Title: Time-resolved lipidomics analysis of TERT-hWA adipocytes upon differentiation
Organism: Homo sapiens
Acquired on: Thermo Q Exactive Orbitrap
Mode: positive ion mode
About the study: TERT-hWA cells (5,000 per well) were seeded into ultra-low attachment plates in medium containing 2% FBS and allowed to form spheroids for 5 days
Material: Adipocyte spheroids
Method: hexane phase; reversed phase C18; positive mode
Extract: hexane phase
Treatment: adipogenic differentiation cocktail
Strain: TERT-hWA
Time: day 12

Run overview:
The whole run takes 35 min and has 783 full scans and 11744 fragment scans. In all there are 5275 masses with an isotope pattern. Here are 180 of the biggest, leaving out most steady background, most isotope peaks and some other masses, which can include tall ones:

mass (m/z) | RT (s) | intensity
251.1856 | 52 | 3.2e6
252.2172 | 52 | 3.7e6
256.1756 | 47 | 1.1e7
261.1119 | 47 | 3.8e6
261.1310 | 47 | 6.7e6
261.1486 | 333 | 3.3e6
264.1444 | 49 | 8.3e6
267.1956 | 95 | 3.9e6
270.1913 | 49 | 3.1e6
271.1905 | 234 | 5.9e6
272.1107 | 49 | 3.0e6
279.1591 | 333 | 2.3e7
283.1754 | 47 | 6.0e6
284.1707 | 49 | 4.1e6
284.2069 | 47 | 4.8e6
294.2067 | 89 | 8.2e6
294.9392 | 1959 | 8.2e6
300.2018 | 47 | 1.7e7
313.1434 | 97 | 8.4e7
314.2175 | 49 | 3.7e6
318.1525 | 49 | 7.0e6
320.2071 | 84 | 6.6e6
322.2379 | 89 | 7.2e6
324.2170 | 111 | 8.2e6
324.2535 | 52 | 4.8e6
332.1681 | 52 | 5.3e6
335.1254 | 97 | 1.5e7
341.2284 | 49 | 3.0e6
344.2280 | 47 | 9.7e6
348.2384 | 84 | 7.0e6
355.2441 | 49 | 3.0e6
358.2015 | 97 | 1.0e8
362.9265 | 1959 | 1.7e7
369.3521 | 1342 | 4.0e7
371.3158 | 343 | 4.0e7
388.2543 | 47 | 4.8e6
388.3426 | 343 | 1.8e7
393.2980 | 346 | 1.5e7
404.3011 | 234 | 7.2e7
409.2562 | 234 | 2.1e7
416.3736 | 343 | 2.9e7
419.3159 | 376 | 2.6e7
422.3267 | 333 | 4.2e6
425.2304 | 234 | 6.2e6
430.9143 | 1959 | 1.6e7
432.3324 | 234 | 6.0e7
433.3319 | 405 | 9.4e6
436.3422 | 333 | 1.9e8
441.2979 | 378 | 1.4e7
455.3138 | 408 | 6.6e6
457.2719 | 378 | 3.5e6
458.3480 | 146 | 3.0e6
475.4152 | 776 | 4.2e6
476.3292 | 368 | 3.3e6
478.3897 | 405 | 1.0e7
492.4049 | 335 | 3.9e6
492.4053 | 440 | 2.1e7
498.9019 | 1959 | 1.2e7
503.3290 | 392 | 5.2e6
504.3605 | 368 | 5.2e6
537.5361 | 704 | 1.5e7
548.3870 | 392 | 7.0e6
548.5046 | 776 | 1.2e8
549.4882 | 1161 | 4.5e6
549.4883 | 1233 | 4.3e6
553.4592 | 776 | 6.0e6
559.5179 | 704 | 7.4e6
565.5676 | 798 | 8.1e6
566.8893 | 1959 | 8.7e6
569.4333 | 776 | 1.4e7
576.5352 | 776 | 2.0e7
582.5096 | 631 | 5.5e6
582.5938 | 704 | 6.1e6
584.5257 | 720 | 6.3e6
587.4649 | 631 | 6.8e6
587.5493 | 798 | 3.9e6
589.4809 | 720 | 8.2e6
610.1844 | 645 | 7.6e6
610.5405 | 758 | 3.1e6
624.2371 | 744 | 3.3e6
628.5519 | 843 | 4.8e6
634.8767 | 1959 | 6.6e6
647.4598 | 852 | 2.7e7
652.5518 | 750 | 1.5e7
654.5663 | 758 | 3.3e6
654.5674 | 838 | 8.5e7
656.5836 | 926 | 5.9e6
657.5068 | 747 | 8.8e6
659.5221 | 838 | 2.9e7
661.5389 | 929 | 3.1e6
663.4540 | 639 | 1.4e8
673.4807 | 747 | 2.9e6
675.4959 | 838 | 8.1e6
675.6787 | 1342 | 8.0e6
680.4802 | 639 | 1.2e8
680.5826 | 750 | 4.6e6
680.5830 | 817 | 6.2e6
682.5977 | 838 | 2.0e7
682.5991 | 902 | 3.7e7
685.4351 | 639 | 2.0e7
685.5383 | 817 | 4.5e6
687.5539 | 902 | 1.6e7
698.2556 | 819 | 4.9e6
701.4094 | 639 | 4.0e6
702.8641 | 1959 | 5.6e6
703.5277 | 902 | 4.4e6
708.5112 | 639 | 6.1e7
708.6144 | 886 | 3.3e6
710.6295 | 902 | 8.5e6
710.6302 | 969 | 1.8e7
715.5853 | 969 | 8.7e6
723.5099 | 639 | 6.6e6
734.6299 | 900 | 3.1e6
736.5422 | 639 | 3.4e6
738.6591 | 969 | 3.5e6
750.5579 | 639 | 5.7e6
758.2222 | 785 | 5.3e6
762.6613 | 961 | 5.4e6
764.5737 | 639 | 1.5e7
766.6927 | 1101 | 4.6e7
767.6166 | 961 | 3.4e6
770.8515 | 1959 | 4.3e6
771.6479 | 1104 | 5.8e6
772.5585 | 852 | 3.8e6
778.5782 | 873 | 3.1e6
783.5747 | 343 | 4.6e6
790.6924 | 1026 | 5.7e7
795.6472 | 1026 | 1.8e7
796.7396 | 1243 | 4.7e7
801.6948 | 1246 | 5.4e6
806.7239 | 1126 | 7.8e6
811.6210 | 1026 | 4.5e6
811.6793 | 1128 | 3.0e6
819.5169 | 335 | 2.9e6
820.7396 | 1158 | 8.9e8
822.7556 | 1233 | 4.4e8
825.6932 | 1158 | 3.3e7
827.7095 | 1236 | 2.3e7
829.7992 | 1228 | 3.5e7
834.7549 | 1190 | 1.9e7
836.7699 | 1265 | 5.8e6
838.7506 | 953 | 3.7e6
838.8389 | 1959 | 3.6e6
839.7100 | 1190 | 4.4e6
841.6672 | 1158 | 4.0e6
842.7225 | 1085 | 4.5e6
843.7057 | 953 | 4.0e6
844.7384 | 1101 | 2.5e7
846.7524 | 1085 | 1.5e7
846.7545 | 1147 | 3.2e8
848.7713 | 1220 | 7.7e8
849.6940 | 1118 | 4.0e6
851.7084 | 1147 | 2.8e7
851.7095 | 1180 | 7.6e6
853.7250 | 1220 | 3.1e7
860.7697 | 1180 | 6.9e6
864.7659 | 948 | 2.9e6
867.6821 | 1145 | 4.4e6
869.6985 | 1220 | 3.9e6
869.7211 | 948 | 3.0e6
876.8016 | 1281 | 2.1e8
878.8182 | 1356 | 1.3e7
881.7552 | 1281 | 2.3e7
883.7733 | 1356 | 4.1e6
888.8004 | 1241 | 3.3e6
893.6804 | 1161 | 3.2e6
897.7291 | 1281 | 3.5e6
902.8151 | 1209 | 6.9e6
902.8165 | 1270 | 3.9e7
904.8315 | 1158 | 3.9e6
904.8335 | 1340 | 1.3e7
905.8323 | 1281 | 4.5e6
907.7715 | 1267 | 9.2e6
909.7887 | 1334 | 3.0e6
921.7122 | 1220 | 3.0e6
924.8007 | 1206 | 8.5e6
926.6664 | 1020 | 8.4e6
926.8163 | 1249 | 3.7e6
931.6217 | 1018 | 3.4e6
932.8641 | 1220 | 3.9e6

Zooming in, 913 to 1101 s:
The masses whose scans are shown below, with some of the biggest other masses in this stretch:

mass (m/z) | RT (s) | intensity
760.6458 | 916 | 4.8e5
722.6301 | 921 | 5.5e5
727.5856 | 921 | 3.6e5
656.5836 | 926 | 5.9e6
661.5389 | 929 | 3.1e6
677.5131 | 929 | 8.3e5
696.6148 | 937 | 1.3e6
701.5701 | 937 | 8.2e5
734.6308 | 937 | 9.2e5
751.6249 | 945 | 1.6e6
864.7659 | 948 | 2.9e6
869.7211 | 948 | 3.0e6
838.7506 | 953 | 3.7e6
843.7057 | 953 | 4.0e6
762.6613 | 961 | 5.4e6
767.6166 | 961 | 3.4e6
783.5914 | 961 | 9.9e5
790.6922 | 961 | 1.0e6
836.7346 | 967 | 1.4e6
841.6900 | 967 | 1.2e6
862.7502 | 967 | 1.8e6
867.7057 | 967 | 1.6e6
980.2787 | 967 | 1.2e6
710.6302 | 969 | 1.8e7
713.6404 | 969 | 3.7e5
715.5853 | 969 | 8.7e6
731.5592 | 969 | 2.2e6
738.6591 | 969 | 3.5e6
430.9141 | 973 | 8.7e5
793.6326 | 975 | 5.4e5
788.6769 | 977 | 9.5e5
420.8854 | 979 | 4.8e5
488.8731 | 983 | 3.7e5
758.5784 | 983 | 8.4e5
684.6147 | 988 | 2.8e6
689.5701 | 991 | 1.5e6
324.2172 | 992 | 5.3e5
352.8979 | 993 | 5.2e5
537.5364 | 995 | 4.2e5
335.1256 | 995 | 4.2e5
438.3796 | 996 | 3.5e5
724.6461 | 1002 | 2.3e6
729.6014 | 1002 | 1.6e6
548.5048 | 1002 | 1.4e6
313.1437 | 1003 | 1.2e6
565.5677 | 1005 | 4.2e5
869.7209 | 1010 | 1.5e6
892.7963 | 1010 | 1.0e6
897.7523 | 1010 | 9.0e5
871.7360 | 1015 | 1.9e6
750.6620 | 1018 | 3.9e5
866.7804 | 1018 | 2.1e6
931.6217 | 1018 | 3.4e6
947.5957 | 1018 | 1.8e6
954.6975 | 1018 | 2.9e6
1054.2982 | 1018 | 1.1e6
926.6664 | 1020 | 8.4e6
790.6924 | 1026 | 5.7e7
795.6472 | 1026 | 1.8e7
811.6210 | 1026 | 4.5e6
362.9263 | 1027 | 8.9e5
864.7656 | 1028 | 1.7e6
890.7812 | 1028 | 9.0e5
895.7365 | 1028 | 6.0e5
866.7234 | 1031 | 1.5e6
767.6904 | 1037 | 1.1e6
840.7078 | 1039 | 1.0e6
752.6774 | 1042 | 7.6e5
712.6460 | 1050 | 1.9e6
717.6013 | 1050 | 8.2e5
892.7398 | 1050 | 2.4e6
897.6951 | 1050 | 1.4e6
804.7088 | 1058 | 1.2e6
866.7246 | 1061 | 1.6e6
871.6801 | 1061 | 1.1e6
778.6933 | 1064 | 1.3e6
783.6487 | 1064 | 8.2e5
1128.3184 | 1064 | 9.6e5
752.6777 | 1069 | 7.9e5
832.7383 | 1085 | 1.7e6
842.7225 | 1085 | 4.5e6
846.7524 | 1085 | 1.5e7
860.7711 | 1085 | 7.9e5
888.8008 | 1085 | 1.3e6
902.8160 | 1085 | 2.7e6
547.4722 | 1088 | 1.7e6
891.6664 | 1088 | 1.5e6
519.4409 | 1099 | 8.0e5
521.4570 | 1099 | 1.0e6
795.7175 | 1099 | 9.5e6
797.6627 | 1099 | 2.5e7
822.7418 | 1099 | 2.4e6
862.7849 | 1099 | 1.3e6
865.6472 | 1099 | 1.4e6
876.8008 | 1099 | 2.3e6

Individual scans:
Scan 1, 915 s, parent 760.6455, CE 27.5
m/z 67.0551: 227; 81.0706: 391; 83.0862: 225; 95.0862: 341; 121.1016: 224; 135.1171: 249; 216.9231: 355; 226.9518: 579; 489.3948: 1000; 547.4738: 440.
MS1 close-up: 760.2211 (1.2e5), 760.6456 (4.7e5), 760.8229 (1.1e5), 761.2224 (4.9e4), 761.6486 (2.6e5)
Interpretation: triacylglycerol; TG 44:4; C47H82O6; [M+NH4]+.
Annotated peaks:
  67.0551: C5H7+
  81.0706: C6H9+
  83.0862: C6H11+
  95.0862: C7H11+
  121.1016: C9H13+
  135.1171: C10H15+
  489.3948: C31H53O4+
  547.4738: C35H63O4+

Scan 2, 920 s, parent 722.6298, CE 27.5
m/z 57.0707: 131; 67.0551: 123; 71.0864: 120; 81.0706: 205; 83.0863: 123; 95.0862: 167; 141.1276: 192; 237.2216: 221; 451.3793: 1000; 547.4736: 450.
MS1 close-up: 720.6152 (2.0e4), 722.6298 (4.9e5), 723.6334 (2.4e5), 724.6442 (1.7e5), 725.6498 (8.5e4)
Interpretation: Level 3: TG 41:2 | C44H80O6 | [M+NH4]+. Only the total of carbons and double bonds is known.
Annotated peaks:
  57.0707: C4H9+
  67.0551: C5H7+
  71.0864: C5H11+
  81.0706: C6H9+
  83.0863: C6H11+
  95.0862: C7H11+
  141.1276: C9H17O+
  237.2216: C16H29O+
  451.3793: C28H51O4+
  547.4736: C35H63O4+

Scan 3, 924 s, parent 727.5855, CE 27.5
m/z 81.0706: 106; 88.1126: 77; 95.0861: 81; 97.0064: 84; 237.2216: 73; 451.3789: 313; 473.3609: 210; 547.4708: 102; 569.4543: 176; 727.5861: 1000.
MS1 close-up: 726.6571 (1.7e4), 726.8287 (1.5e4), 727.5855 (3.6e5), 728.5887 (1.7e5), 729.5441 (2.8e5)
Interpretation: Appears at about the same time as scan 2, and the two masses fit one molecule, C44H80O6, as [M+NH4]+ there and [M+Na]+ here. The ion is then C44H80NaO6+.
Annotated peaks:
  81.0706: C6H9+
  95.0861: C7H11+
  237.2216: C16H29O+
  473.3609: C28H50NaO4+
  547.4708: C33H64NaO4+
  569.4543: C35H62NaO4+
  727.5861: C44H80NaO6+ (precursor)

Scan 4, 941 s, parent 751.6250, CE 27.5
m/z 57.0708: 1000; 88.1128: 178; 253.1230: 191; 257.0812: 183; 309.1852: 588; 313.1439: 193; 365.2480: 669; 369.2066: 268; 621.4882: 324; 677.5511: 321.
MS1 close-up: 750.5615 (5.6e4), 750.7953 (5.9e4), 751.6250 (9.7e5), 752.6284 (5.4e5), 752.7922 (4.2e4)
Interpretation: Best ion formula, uncertain: C49H83O5+. (p = 0.81).
Annotated peaks:
  57.0708: C4H9+
  253.1230: C17H17O2+
  257.0812: C15H13O4+
  309.1852: C21H25O2+
  313.1439: C19H21O4+
  365.2480: C25H33O2+
  369.2066: C23H29O4+
  621.4882: C41H65O4+
  677.5511: C45H73O4+

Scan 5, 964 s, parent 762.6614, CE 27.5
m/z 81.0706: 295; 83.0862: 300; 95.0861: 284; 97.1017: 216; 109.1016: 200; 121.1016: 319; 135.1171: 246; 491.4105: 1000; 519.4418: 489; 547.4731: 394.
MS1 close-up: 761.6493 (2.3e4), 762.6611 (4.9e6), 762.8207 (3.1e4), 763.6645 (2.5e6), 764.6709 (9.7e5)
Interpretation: Lipid: TG 44:3 (C47H84O6, [M+NH4]+).
Annotated peaks:
  81.0706: C6H9+
  83.0862: C6H11+
  95.0861: C7H11+
  97.1017: C7H13+
  109.1016: C8H13+
  121.1016: C9H13+
  135.1171: C10H15+
  491.4105: C31H55O4+
  519.4418: C33H59O4+
  547.4731: C35H63O4+

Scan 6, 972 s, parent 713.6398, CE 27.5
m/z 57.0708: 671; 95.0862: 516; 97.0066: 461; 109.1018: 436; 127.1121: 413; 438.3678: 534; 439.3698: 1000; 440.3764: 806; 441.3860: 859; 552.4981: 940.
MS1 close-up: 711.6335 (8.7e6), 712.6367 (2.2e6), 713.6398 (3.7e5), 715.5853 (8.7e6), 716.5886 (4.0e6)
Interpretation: Fragments with one fitting formula: 109.1018 C8H13+, 95.0862 C7H11+, 57.0708 C4H9+. No confident formula. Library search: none.

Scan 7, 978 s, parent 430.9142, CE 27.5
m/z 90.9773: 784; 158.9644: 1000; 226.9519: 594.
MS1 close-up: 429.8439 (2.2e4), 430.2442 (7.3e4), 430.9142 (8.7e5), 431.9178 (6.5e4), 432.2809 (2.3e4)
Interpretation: Likely salt cluster ion. (p = 0.84)

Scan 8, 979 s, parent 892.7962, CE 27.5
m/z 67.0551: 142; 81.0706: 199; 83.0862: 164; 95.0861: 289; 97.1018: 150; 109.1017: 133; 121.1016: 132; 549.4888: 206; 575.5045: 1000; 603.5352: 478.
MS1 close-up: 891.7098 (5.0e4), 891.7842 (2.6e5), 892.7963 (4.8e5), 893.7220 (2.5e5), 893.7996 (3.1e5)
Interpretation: Best ion formula, uncertain: C55H106NO7+.
Annotated peaks:
  67.0551: C5H7+
  81.0706: C6H9+
  83.0862: C6H11+
  95.0861: C7H11+
  97.1018: C7H13+
  109.1017: C8H13+
  121.1016: C9H13+
  549.4888: C35H65O4+
  575.5045: C37H67O4+
  603.5352: C39H71O4+

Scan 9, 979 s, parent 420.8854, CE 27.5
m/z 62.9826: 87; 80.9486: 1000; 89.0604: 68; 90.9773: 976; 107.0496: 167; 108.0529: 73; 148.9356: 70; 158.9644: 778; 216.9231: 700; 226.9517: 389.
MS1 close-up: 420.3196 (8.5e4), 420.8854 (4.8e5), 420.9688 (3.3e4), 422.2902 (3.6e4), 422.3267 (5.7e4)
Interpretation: Likely inorganic or metal-containing ion. (p = 0.80)

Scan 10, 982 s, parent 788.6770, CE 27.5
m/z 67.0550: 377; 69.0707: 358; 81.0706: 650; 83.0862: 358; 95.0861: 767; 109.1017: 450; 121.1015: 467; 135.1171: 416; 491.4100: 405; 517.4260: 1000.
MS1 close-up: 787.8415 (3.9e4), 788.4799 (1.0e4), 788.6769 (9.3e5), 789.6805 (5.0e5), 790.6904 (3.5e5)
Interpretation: triacylglycerol; TG 46:4; C49H86O6; [M+NH4]+.
Annotated peaks:
  67.0550: C5H7+
  69.0707: C5H9+
  81.0706: C6H9+
  83.0862: C6H11+
  95.0861: C7H11+
  109.1017: C8H13+
  121.1015: C9H13+
  135.1171: C10H15+
  491.4100: C31H55O4+
  517.4260: C33H57O4+

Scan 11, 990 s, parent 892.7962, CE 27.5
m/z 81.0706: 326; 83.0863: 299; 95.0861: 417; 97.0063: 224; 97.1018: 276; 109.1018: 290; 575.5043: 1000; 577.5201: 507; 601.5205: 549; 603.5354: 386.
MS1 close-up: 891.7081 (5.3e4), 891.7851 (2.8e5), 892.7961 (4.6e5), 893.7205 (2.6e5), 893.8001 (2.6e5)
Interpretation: Best ion formula, uncertain: C55H106NO7+.
Annotated peaks:
  81.0706: C6H9+
  83.0863: C6H11+
  95.0861: C7H11+
  97.1018: C7H13+
  109.1018: C8H13+
  575.5043: C37H67O4+
  577.5201: C37H69O4+
  603.5354: C39H71O4+

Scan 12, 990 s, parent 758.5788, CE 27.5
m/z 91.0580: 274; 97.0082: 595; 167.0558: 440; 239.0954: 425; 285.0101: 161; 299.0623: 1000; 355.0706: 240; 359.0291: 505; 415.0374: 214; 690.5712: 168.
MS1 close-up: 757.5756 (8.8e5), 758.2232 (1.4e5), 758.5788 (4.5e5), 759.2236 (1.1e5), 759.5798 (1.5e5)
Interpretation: Likely siloxane background ion. (p = 0.95)

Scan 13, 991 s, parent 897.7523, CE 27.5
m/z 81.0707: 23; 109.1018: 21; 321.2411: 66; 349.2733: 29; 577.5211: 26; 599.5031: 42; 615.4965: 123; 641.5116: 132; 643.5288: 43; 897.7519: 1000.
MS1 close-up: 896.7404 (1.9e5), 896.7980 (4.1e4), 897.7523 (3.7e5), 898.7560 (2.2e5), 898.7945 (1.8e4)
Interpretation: Best ion formula, uncertain: C55H102NaO7+.
Annotated peaks:
  81.0707: C6H9+
  109.1018: C8H13+
  321.2411: C18H34NaO3+
  349.2733: C20H38NaO3+
  599.5031: C37H68NaO4+
  615.4965: C37H68NaO5+
  641.5116: C39H70NaO5+
  643.5288: C39H72NaO5+
  897.7519: C55H102NaO7+ (precursor)

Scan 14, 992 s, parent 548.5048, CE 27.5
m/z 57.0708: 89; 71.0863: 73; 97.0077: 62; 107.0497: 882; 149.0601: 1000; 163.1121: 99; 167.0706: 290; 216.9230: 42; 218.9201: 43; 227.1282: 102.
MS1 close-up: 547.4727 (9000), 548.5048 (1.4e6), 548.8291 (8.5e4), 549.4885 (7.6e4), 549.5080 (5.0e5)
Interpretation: [M+NH4]+ of C35H62O3; probably Irganox 1076, CCCCCCCCCCCCCCCCCCOC(=O)CCc1cc(C(C)(C)C)c(O)c(C(C)(C)C)c1 or a near isomer. (p = 0.83). Likely class: Fatty Acyls.
Annotated peaks:
  57.0708: C4H9+
  71.0863: C5H11+
  107.0497: C7H7O+
  149.0601: C9H9O2+
  163.1121: C11H15O+
  167.0706: C9H11O3+

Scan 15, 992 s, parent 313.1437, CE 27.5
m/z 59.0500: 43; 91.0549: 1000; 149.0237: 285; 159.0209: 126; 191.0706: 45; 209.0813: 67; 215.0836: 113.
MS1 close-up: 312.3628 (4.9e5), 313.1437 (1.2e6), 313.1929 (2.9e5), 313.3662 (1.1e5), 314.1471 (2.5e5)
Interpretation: [M+H]+ of C19H20O4; probably Benzyl butyl phthalate, CCCCOC(=O)c1ccccc1C(=O)OCc1ccccc1 or a near isomer. (p = 0.83). Likely class: Benzene and substituted derivatives.
Annotated peaks:
  59.0500: C3H7O+
  91.0549: C7H7+
  149.0237: C8H5O3+
  191.0706: C11H11O3+
  209.0813: C11H13O4+

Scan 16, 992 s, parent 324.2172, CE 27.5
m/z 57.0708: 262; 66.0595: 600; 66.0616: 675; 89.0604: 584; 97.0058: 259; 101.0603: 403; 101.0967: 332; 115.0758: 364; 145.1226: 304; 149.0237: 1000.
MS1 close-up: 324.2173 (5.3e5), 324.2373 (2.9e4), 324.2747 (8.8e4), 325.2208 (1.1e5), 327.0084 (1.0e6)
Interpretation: [M+NH4]+ of C18H26O4; a weak lead is Dipentyl phthalate, CCCCCOC(=O)c1ccccc1C(=O)OCCCCC or something close to it. (p = 0.55).
Annotated peaks:
  57.0708: C4H9+
  101.0603: C5H9O2+
  101.0967: C6H13O+
  115.0758: C6H11O2+
  145.1226: C8H17O2+
  149.0237: C8H5O3+

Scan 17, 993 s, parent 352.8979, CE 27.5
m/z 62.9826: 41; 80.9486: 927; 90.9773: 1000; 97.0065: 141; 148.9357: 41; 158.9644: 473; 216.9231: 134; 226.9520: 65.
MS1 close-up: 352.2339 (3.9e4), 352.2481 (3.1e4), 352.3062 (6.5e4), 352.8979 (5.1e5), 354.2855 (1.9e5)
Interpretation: Likely inorganic or metal-containing ion. (p = 0.80)

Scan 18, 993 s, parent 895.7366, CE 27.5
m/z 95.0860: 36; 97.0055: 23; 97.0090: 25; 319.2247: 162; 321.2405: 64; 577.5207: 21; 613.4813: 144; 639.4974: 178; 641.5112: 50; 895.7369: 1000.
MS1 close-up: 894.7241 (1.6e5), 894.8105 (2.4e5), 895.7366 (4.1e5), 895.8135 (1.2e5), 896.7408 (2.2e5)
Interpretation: Best ion formula, uncertain: C55H100NaO7+.
Annotated peaks:
  95.0860: C7H11+
  319.2247: C18H32NaO3+
  321.2405: C18H34NaO3+
  613.4813: C37H66NaO5+
  639.4974: C39H68NaO5+
  895.7369: C55H100NaO7+ (precursor)

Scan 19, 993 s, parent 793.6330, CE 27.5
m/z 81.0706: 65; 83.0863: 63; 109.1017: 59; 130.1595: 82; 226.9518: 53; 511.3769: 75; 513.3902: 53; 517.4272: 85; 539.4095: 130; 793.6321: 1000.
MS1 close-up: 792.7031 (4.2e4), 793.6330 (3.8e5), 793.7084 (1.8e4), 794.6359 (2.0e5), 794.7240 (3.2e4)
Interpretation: Appears at about the same time as scan 10, and together they fit one molecule, C49H86O6, as [M+NH4]+ there and [M+Na]+ here. That would make the ion C49H86NaO6+.
Annotated peaks:
  81.0706: C6H9+
  83.0863: C6H11+
  109.1017: C8H13+
  511.3769: C31H52NaO4+
  539.4095: C33H56NaO4+
  793.6321: C49H86NaO6+ (precursor)

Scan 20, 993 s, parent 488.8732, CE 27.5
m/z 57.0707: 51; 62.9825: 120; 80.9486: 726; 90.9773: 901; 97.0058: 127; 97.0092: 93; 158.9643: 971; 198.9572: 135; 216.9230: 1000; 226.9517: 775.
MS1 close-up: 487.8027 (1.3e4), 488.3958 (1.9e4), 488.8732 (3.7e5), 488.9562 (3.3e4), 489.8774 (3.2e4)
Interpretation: Likely inorganic or metal-containing ion. (p = 0.80)

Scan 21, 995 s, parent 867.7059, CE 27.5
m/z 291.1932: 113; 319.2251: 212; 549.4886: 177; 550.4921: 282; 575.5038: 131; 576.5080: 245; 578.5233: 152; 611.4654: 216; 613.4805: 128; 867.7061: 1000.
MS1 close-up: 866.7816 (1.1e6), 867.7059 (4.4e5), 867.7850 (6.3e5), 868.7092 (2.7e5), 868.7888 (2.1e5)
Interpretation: Ion formula C53H96NaO7+; adduct and structure open. (p = 0.93) Likely class: Glycerolipids. A better scan would help confirm this. The spectrum may be mixed.
Annotated peaks:
  291.1932: C16H28NaO3+
  319.2251: C18H32NaO3+
  611.4654: C37H64NaO5+
  613.4805: C37H66NaO5+
  867.7061: C53H96NaO7+ (precursor)

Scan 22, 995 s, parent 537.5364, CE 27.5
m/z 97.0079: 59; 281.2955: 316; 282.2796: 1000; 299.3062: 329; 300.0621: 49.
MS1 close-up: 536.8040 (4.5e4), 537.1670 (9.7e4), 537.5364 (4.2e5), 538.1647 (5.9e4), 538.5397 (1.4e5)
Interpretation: [M+H]+ of C34H68N2O2; probably N-[2-(hexadecanoylamino)ethyl]hexadecanamide, CCCCCCCCCCCCCCCC(=O)NCCNC(=O)CCCCCCCCCCCCCCC or a near isomer. (p = 0.73). Likely class: Fatty Acyls.
Annotated peaks:
  281.2955: C18H37N2+
  282.2796: C18H36NO+
  299.3062: C18H39N2O+

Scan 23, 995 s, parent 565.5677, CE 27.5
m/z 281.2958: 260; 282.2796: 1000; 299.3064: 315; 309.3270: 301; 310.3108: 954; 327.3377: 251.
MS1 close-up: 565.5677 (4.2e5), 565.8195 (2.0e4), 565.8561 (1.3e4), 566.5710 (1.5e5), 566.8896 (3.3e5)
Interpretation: [M+H]+ of C36H72N2O2; probably N-[2-(hexadecanoylamino)ethyl]octadecanamide, CCCCCCCCCCCCCCCCCC(=O)NCCNC(=O)CCCCCCCCCCCCCCC or a near isomer. (p = 0.73). Likely class: Fatty Acyls.
Annotated peaks:
  281.2958: C18H37N2+
  282.2796: C18H36NO+
  299.3064: C18H39N2O+
  309.3270: C20H41N2+
  310.3108: C20H40NO+
  327.3377: C20H43N2O+

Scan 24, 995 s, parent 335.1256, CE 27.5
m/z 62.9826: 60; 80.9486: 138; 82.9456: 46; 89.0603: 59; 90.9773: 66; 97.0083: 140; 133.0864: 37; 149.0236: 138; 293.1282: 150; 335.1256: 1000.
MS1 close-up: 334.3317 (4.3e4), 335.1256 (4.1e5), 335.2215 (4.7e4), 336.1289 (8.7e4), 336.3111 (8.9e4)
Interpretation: Ion formula C19H20NaO4+; adduct and structure open. This ion alone may not settle the call.

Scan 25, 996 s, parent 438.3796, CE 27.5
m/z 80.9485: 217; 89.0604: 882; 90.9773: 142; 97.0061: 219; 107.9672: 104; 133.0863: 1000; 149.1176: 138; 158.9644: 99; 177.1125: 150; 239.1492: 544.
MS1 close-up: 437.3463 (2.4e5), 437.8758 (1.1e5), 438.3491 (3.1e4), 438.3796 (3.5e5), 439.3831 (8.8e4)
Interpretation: Likely formula C23H48O6 ([M+NH4]+, ion C23H52NO6+). (p = 0.90). Likely class: Organooxygen compounds.
Annotated peaks:
  149.1176: C7H17O3+
  239.1492: C10H23O6+

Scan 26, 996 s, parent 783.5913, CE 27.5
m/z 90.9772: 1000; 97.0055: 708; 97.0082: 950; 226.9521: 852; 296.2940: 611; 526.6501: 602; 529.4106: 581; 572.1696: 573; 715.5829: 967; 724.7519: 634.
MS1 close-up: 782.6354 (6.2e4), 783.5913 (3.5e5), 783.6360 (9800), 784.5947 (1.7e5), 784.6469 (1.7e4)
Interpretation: This mass peaks at the same time as that of scan 5, and the two masses fit one molecule, C47H84O6, as [M+NH4]+ there and [M+K]+ here. The ion is then C47H84KO6+.

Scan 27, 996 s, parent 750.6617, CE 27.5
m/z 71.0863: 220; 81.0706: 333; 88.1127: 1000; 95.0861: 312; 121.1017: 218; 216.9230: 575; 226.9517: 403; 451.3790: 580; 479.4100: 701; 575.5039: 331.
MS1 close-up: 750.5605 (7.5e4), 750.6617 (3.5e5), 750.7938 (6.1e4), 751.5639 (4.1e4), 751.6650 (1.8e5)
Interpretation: Ion formula C46H88NO6+; adduct and structure open. (p = 0.98). Likely class: Glycerolipids.
Annotated peaks:
  71.0863: C5H11+
  81.0706: C6H9+
  95.0861: C7H11+
  121.1017: C9H13+
  451.3790: C28H51O4+
  479.4100: C30H55O4+
  575.5039: C37H67O4+

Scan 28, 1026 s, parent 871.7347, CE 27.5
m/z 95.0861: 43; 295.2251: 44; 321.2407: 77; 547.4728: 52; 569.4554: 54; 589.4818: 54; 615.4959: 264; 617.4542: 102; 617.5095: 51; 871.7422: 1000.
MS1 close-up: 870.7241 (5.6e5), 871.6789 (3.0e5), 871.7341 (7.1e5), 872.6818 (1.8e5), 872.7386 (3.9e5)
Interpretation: Likely formula C53H100O7 ([M+Na]+, ion C53H100NaO7+). (p = 0.88). Likely class: Glycerolipids. A better scan would help confirm this.
Annotated peaks:
  95.0861: C7H11+
  295.2251: C16H32NaO3+
  321.2407: C18H34NaO3+
  569.4554: C35H62NaO4+
  589.4818: C35H66NaO5+
  615.4959: C37H68NaO5+
  871.7422: C53H100NaO7+ (precursor)

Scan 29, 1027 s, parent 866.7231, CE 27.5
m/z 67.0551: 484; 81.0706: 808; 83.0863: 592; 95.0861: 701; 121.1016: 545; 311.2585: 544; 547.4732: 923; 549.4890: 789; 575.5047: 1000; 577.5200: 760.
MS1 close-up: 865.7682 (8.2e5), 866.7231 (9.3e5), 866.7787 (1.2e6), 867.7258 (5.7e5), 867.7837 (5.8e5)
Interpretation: Ion formula C55H96NO6+; adduct and structure open. (p = 0.90). Likely class: Glycerolipids.
Annotated peaks:
  67.0551: C5H7+
  81.0706: C6H9+
  83.0863: C6H11+
  95.0861: C7H11+
  121.1016: C9H13+
  311.2585: C19H35O3+
  547.4732: C35H63O4+
  549.4890: C35H65O4+
  575.5047: C37H67O4+
  577.5200: C37H69O4+

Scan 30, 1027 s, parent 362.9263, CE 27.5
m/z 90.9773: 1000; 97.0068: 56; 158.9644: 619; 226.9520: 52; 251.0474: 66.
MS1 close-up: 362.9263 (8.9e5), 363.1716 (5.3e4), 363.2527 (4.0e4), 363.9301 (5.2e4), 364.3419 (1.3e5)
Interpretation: Likely salt cluster ion. (p = 0.94)

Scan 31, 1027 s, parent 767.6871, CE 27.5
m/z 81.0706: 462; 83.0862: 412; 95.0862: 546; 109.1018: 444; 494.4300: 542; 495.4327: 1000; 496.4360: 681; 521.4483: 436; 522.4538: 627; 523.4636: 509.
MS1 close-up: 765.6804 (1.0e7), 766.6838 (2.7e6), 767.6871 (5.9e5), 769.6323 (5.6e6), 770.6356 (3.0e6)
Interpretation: Best ion formula, uncertain: C46H91N2O6+. This ion alone may not settle the call. (p = 0.80).
Annotated peaks:
  81.0706: C6H9+
  83.0862: C6H11+
  95.0862: C7H11+
  109.1018: C8H13+
  521.4483: C32H59NO4+•
  522.4538: C32H60NO4+

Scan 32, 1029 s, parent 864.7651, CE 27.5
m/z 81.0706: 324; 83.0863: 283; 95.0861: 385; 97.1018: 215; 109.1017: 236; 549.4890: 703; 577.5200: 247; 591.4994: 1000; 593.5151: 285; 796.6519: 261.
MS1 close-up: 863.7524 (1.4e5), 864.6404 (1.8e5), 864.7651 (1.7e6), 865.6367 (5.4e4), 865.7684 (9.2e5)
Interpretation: Ion formula C53H102NO7+; adduct and structure open. (p = 0.94). Likely class: Glycerolipids.
Annotated peaks:
  81.0706: C6H9+
  83.0863: C6H11+
  95.0861: C7H11+
  97.1018: C7H13+
  109.1017: C8H13+
  549.4890: C35H65O4+
  577.5200: C37H69O4+
  591.4994: C37H67O5+
  593.5151: C37H69O5+

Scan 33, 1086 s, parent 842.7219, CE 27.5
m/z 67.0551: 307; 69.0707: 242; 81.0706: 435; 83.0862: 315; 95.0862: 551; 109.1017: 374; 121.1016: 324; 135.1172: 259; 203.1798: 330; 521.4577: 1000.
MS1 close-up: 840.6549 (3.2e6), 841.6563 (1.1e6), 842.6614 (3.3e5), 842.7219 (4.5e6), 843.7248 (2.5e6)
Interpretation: Best ion formula, uncertain: C53H96NO6+.
Annotated peaks:
  67.0551: C5H7+
  69.0707: C5H9+
  81.0706: C6H9+
  83.0862: C6H11+
  95.0862: C7H11+
  109.1017: C8H13+
  121.1016: C9H13+
  135.1172: C10H15+
  203.1798: C15H23+
  521.4577: C33H61O4+

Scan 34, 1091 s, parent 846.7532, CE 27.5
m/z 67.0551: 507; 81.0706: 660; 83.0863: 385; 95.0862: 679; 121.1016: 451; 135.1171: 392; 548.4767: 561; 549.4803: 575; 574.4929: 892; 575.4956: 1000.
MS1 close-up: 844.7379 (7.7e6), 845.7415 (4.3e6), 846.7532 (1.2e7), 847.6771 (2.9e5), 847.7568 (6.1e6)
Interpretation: Ion formula C53H100NO6+; adduct and structure open. (p = 0.91). Likely class: Glycerolipids.
Annotated peaks:
  67.0551: C5H7+
  81.0706: C6H9+
  83.0863: C6H11+
  95.0862: C7H11+
  121.1016: C9H13+
  135.1171: C10H15+
  575.4956: C36H65NO4+•

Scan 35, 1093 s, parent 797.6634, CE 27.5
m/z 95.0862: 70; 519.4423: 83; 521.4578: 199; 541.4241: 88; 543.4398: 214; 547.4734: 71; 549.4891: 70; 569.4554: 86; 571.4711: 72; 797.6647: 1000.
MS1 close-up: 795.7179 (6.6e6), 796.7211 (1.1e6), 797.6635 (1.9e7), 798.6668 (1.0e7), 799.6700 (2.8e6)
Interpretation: Likely formula C49H90O6 ([M+Na]+, ion C49H90NaO6+). (p = 0.92). Likely class: Glycerolipids.
Annotated peaks:
  95.0862: C7H11+
  541.4241: C33H58NaO4+
  543.4398: C33H60NaO4+
  569.4554: C35H62NaO4+
  571.4711: C35H64NaO4+
  797.6647: C49H90NaO6+ (precursor)

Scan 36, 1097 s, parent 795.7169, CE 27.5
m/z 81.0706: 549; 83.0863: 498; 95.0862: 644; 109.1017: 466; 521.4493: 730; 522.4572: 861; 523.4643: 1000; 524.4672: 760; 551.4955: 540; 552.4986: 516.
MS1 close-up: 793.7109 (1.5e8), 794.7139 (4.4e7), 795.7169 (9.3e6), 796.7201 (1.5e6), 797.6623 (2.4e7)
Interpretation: Ion formula C48H95N2O6+; adduct and structure open. This ion alone may not settle the call. (p = 0.90).
Annotated peaks:
  81.0706: C6H9+
  83.0863: C6H11+
  95.0862: C7H11+
  109.1017: C8H13+

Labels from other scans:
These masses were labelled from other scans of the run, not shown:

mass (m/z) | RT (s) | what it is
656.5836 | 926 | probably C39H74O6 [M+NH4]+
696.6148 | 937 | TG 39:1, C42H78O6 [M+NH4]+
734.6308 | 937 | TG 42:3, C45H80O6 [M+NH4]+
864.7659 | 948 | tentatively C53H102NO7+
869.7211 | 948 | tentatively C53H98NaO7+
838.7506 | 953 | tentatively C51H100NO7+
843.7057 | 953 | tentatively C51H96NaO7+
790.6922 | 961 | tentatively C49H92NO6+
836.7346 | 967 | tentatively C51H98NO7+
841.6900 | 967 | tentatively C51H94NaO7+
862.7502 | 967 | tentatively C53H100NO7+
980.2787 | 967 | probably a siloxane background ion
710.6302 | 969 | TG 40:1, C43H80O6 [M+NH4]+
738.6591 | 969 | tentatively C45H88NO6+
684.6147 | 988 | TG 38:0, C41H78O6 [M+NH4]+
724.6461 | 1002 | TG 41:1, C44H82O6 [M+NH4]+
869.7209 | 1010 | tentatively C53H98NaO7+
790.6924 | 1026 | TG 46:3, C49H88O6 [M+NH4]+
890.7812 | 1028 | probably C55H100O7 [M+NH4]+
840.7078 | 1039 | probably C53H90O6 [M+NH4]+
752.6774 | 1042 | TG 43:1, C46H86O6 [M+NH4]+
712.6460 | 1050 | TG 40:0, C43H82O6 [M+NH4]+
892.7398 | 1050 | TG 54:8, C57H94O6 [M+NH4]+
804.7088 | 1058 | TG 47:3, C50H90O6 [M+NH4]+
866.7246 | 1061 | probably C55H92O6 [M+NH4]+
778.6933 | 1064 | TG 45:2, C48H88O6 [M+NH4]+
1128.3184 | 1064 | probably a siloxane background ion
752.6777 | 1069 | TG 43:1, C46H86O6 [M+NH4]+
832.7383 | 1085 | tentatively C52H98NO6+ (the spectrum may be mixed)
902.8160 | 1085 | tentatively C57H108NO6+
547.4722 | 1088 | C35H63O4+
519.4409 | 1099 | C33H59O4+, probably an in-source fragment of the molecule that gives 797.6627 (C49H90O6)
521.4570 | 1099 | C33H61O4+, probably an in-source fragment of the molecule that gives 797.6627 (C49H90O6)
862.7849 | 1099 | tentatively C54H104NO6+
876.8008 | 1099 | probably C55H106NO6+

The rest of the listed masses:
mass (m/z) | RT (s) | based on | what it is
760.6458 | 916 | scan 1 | TG 44:4, C47H82O6 [M+NH4]+
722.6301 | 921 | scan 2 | TG 41:2, C44H80O6 [M+NH4]+
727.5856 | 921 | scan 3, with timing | probably [M+Na]+ of the molecule that gives 722.6301 (TG 41:2)
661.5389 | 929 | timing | probably [M+Na]+ of the molecule that gives 656.5836 (C39H74O6)
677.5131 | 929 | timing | probably [M+K]+ of the molecule that gives 656.5836 (C39H74O6)
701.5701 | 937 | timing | probably [M+Na]+ of the molecule that gives 696.6148 (TG 39:1)
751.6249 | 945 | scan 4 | tentatively C49H83O5+
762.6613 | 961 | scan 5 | TG 44:3, C47H84O6 [M+NH4]+
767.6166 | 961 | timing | probably [M+Na]+ of the molecule that gives 762.6613 (TG 44:3)
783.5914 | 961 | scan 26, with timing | probably [M+K]+ of the molecule that gives 762.6613 (TG 44:3)
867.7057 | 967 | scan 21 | probably C53H96NaO7+ (the spectrum may be mixed)
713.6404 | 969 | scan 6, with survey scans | probably an isotope peak of 710.6302
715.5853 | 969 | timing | probably [M+Na]+ of the molecule that gives 710.6302 (TG 40:1)
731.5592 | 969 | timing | probably [M+K]+ of the molecule that gives 710.6302 (TG 40:1)
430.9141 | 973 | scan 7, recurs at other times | probably a salt cluster ion (perhaps background, or a peak's tail)
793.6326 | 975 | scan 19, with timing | probably [M+Na]+ of the molecule that gives 788.6769 (TG 46:4)
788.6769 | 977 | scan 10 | TG 46:4, C49H86O6 [M+NH4]+
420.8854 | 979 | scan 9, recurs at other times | probably an inorganic or metal-containing ion (perhaps background, or a peak's tail)
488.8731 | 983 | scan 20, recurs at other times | probably an inorganic or metal-containing ion (perhaps background, or a peak's tail)
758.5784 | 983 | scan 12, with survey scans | probably an isotope peak of 757.5750
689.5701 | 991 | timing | probably [M+Na]+ of the molecule that gives 684.6147 (TG 38:0)
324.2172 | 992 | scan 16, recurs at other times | tentatively Dipentyl phthalate or an isomer, C18H26O4 [M+NH4]+, usually a lab contaminant (perhaps background, or a peak's tail)
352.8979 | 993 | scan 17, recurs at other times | probably an inorganic or metal-containing ion (perhaps background, or a peak's tail)
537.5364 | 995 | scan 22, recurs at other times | likely N-[2-(hexadecanoylamino)ethyl]hexadecanamide or an isomer, C34H68N2O2 [M+H]+, usually a lab contaminant (perhaps background, or a peak's tail)
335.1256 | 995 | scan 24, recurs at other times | probably C19H20NaO4+ (perhaps background, or a peak's tail)
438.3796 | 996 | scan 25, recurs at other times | probably C23H48O6 [M+NH4]+ (perhaps background, or a peak's tail)
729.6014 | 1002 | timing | probably [M+Na]+ of the molecule that gives 724.6461 (TG 41:1)
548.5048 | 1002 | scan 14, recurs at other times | likely Irganox 1076 or an isomer, C35H62O3 [M+NH4]+, usually a lab contaminant (perhaps background, or a peak's tail)
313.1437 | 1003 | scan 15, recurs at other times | likely Benzyl butyl phthalate or an isomer, C19H20O4 [M+H]+, usually a lab contaminant (perhaps background, or a peak's tail)
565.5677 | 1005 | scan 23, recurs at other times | likely N-[2-(hexadecanoylamino)ethyl]octadecanamide or an isomer, C36H72N2O2 [M+H]+, usually a lab contaminant (perhaps background, or a peak's tail)
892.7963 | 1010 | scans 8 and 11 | tentatively C55H106NO7+
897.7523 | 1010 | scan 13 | tentatively C55H102NaO7+
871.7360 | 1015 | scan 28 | probably C53H100O7 [M+Na]+
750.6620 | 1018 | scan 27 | C46H88NO6+
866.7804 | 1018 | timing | probably [M+NH4]+ of the molecule that gives 871.7360 (C53H100O7)
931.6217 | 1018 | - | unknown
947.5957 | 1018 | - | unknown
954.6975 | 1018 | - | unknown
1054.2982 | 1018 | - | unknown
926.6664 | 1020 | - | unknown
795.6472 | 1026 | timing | probably [M+Na]+ of the molecule that gives 790.6924 (TG 46:3)
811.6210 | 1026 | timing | probably [M+K]+ of the molecule that gives 790.6924 (TG 46:3)
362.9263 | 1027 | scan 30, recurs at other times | probably a salt cluster ion (perhaps background, or a peak's tail)
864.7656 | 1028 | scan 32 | C53H102NO7+
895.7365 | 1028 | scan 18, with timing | probably [M+Na]+ of the molecule that gives 890.7812 (C55H100O7)
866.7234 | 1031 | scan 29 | C55H96NO6+
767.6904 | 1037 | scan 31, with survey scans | probably an isotope peak of 764.6771, and not the ion that its scan alone suggests
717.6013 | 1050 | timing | probably [M+Na]+ of the molecule that gives 712.6460 (TG 40:0)
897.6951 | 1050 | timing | probably [M+Na]+ of the molecule that gives 892.7398 (TG 54:8)
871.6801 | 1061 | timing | probably [M+Na]+ of the molecule that gives 866.7246 (C55H92O6)
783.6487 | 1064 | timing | probably [M+Na]+ of the molecule that gives 778.6933 (TG 45:2)
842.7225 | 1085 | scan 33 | tentatively C53H96NO6+
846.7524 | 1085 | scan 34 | C53H100NO6+
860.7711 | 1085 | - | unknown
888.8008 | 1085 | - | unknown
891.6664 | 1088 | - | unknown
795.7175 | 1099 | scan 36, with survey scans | probably an isotope peak of 792.7083, and not the ion that its scan alone suggests
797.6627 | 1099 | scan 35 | probably C49H90O6 [M+Na]+
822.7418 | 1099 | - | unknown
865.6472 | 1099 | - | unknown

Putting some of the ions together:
- At 921 s, 2 masses probably come from one molecule, TG 41:2 (C44H80O6): 722.6301 [M+NH4]+ and 727.5856 [M+Na]+.
- At 926 s, 3 masses probably come from one molecule, C39H74O6: 656.5836 [M+NH4]+, 661.5389 [M+Na]+ and 677.5131 [M+K]+.
- At 937 s, 2 masses probably come from one molecule, TG 39:1 (C42H78O6): 696.6148 [M+NH4]+ and 701.5701 [M+Na]+.
- At 961 s, 3 masses probably come from one molecule, TG 44:3 (C47H84O6): 762.6613 [M+NH4]+, 767.6166 [M+Na]+ and 783.5914 [M+K]+.
- At 969 s, 3 masses probably come from one molecule, TG 40:1 (C43H80O6): 710.6302 [M+NH4]+, 715.5853 [M+Na]+ and 731.5592 [M+K]+.
- At 977 s, 2 masses probably come from one molecule, TG 46:4 (C49H86O6): 788.6769 [M+NH4]+ and 793.6326 [M+Na]+.
- At 988 s, 2 masses probably come from one molecule, TG 38:0 (C41H78O6): 684.6147 [M+NH4]+ and 689.5701 [M+Na]+.
- At 1002 s, 2 masses probably come from one molecule, TG 41:1 (C44H82O6): 724.6461 [M+NH4]+ and 729.6014 [M+Na]+.
- At 1015 s, 2 masses probably come from one molecule, C53H100O7: 871.7360 [M+Na]+ and 866.7804 [M+NH4]+.
- At 1026 s, 3 masses probably come from one molecule, TG 46:3 (C49H88O6): 790.6924 [M+NH4]+, 795.6472 [M+Na]+ and 811.6210 [M+K]+.
- At 1028 s, 2 masses probably come from one molecule, C55H100O7: 890.7812 [M+NH4]+ and 895.7365 [M+Na]+.
- At 1050 s, 2 masses probably come from one molecule, TG 54:8 (C57H94O6): 892.7398 [M+NH4]+ and 897.6951 [M+Na]+.
- At 1050 s, 2 masses probably come from one molecule, TG 40:0 (C43H82O6): 712.6460 [M+NH4]+ and 717.6013 [M+Na]+.
- At 1061 s, 2 masses probably come from one molecule, C55H92O6: 866.7246 [M+NH4]+ and 871.6801 [M+Na]+.
- At 1064 s, 2 masses probably come from one molecule, TG 45:2 (C48H88O6): 778.6933 [M+NH4]+ and 783.6487 [M+Na]+.
- At 1099 s, 3 masses probably come from one molecule, C49H90O6: 797.6627 [M+Na]+, 519.4409 fragment and 521.4570 fragment.